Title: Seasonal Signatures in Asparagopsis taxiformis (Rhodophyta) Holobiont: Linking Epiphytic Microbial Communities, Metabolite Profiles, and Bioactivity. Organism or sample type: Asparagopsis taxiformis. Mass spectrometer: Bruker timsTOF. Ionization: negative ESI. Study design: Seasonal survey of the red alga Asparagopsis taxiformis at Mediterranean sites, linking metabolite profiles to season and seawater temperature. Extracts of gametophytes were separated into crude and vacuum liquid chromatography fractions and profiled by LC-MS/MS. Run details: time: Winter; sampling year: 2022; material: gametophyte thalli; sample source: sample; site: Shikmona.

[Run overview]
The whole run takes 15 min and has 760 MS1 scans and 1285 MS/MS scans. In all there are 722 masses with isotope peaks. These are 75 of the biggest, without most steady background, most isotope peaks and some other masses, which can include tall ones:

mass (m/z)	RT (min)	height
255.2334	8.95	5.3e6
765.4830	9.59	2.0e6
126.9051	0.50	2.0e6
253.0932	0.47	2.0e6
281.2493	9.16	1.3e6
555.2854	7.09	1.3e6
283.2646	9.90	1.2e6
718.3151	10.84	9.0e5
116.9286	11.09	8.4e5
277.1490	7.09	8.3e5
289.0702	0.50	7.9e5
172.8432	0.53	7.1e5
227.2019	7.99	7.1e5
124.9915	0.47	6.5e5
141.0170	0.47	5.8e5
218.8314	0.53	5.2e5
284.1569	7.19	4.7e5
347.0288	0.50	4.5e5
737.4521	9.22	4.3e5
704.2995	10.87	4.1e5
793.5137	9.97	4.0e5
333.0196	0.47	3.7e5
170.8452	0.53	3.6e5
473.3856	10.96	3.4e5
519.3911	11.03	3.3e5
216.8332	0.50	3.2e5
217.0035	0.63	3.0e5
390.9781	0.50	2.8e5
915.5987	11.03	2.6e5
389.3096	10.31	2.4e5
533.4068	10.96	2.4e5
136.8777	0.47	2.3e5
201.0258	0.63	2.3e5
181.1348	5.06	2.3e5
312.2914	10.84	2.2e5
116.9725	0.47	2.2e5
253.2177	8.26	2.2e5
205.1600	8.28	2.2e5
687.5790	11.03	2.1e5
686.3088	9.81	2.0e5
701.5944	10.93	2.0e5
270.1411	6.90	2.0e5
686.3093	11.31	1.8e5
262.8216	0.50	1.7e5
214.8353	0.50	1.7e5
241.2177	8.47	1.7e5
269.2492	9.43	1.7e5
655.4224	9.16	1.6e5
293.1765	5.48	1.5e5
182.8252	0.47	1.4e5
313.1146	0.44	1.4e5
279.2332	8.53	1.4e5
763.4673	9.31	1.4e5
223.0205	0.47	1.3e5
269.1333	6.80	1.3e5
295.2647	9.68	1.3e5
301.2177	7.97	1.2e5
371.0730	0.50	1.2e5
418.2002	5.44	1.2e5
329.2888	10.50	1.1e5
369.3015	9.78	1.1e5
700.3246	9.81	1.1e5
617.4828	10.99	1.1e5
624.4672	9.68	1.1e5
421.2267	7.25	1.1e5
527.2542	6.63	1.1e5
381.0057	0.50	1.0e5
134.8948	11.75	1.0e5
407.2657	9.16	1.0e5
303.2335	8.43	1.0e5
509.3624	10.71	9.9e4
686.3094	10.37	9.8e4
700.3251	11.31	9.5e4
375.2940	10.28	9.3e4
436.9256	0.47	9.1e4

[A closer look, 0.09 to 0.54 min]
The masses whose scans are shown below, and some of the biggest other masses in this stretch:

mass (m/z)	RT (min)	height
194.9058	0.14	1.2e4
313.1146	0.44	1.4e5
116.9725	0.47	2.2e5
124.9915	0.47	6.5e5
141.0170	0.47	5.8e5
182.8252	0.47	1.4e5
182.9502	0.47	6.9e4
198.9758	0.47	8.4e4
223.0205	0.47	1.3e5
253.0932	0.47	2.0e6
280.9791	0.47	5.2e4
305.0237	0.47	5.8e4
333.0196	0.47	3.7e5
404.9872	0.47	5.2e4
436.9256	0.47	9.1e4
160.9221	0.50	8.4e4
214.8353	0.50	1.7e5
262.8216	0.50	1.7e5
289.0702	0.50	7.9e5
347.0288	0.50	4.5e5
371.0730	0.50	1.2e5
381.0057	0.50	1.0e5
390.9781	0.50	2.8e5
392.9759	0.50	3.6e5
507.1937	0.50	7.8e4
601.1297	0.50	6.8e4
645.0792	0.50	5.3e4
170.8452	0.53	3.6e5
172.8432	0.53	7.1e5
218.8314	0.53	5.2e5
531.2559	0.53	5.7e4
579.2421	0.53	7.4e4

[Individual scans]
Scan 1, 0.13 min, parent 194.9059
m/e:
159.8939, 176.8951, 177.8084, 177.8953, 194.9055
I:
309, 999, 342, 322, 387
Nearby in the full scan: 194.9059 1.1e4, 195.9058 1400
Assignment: Likely inorganic or metal-containing ion. A better scan would help confirm this.

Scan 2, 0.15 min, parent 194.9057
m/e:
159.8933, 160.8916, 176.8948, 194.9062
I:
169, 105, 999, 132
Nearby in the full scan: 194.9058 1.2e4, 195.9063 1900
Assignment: Likely inorganic or metal-containing ion.

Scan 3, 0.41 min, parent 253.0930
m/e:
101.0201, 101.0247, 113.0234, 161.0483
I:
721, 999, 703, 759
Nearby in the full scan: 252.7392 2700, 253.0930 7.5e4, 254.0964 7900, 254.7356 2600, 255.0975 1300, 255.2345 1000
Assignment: Ion C9H17O8-, likely [M-H]- of C9H18O8; structure open.

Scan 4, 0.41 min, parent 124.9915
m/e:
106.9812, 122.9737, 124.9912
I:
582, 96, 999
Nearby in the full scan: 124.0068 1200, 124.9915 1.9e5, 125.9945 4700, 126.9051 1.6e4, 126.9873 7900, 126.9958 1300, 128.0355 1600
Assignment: Losses from the precursor: H2O to 106.9812. Ion C2H5O4S-, likely [M-H]- of C2H6O4S; structure open.
Possible structures for C2H6O4S [M-H]- (probability):
- Isethionic acid, O=S(=O)(O)CCO, p=0.50
- 1-hydroxyethane-1-sulfonic acid, CC(O)S(=O)(=O)O, p=0.05
- not listed, p=0.45

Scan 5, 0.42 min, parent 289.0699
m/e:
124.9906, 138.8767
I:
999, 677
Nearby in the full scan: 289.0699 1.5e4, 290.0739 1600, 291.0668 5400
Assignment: Comes out with scan 3, and together they fit one molecule, C9H18O8, as [M-H]- there and [M+Cl]- here. So this ion is probably C9H18ClO8-.

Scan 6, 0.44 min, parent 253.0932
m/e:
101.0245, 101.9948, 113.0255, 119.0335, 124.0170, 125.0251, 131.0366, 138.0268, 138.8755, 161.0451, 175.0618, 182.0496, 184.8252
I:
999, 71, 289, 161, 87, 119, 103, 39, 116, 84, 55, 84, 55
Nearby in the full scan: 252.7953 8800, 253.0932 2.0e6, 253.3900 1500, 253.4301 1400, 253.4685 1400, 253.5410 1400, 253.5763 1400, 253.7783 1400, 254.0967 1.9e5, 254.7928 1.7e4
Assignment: Ion C9H17O8-, likely [M-H]- of C9H18O8; structure open. A better scan would help confirm this.
Possible structures for C9H18O8 [M-H]- (probability):
- OCC(O)COC1OC(CO)C(O)C(O)C1O, p=0.35
- 2-(alpha-galactosyl)glycerol, OCC(CO)OC1OC(CO)C(O)C(O)C1O, p=0.18
- 3-(2,3-dihydroxypropoxy)-6-(hydroxymethyl)oxane-2,4,5-triol, OCC(O)COC1C(O)OC(CO)C(O)C1O, p=0.03
- 1-O-glyceryl beta-galactofuranoside, OCC(O)COC1OC(C(O)CO)C(O)C1O, p=0.03
- not listed, p=0.41

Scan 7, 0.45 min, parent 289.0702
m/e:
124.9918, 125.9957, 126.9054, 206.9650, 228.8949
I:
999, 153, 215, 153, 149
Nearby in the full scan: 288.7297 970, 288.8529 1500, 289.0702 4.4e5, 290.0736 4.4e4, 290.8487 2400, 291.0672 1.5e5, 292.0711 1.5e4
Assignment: Elutes with scan 3, and the two masses fit one molecule, C9H18O8, as [M-H]- there and [M+Cl]- here. So this ion is probably C9H18ClO8-.

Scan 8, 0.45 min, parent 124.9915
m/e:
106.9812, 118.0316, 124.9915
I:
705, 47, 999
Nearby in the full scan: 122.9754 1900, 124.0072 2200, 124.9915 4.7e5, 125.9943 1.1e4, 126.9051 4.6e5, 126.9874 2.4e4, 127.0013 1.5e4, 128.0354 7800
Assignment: Losses from the precursor: H2O to 106.9812. Ion C2H5O4S-, likely [M-H]- of C2H6O4S; structure open. A better scan would help confirm this.
Possible structures for C2H6O4S [M-H]- (probability):
- Isethionic acid, O=S(=O)(O)CCO, p=0.19
- 1-sulfanylethane-1,1,2,2-tetrol, OC(O)C(O)(O)S, p=0.05
- not listed, p=0.76

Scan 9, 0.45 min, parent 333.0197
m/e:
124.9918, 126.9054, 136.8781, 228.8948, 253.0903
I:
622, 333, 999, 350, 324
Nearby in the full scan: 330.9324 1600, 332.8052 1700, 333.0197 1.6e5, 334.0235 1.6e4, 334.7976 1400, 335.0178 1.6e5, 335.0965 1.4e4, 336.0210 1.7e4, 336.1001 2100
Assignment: Tentative composition C9H18BrO8-. A better scan would help confirm this. Some main peaks are unassigned, so the spectrum may be mixed.

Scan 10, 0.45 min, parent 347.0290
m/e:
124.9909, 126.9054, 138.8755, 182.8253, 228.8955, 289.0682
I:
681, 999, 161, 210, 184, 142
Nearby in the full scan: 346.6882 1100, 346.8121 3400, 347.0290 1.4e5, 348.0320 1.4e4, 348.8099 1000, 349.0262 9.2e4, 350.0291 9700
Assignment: Likely inorganic or metal-containing ion.

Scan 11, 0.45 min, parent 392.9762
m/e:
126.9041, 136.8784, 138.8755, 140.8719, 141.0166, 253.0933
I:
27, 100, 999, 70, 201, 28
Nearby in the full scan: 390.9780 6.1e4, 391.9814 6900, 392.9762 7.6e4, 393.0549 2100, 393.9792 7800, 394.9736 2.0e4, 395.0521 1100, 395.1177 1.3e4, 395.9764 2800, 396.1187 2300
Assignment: Likely inorganic or metal-containing ion.

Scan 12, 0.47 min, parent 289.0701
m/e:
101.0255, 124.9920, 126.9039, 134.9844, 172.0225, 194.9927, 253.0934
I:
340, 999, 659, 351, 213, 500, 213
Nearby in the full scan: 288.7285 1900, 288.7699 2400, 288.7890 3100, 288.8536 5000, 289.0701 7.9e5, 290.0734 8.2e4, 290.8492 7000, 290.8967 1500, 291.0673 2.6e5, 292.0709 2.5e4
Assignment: Comes out with scan 3, and the two masses fit one molecule, C9H18O8, as [M-H]- there and [M+Cl]- here. That would make the ion C9H18ClO8-.

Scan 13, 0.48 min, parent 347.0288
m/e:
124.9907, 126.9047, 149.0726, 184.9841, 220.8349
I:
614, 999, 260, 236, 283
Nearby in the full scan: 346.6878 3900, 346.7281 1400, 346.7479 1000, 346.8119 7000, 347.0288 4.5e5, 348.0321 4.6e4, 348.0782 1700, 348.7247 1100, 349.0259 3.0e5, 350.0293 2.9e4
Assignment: Likely inorganic or metal-containing ion.

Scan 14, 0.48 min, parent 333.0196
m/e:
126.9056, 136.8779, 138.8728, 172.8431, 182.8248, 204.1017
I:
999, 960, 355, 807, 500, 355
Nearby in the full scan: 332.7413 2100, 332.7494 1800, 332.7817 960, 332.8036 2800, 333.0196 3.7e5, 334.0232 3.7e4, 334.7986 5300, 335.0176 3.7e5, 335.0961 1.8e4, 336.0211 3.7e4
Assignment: Likely inorganic or metal-containing ion.

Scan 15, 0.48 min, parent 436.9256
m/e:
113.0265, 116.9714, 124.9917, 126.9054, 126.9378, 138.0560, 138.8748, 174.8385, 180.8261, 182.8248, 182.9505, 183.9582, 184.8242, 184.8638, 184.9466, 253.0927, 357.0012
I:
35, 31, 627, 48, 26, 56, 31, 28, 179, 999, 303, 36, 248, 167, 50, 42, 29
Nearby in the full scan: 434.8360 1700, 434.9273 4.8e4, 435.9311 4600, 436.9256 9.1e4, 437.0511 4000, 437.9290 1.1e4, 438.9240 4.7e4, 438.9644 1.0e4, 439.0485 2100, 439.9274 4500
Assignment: Likely inorganic or metal-containing ion.

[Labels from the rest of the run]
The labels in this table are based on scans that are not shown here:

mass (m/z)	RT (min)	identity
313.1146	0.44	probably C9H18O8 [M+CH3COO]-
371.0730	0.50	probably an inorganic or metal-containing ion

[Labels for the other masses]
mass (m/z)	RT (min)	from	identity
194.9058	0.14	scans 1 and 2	probably an inorganic or metal-containing ion
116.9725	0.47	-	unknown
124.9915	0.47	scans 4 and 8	probably C2H6O4S [M-H]-
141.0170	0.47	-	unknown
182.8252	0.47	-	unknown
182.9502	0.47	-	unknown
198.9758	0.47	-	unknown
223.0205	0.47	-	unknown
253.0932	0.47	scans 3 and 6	probably C9H18O8 [M-H]-
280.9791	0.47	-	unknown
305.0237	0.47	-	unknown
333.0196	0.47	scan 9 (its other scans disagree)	tentatively C9H18BrO8- (the spectrum may be mixed)
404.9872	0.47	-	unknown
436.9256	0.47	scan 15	probably an inorganic or metal-containing ion
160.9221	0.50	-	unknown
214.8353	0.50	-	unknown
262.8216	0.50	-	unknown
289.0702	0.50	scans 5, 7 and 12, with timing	probably [M+Cl]- of the molecule that gives 253.0932 (C9H18O8)
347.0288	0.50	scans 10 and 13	probably an inorganic or metal-containing ion
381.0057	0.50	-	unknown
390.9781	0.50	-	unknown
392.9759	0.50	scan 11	probably an inorganic or metal-containing ion
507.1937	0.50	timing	probably [2M-H]- of the molecule that gives 253.0932 (C9H18O8)
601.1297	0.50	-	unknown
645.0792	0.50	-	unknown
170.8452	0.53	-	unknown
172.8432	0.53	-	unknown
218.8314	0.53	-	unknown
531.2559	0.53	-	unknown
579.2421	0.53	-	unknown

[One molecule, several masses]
- At 0.47 min, 3 masses probably come from one molecule, C9H18O8: 253.0932 [M-H]-, 289.0702 [M+Cl]- and 507.1937 [2M-H]-.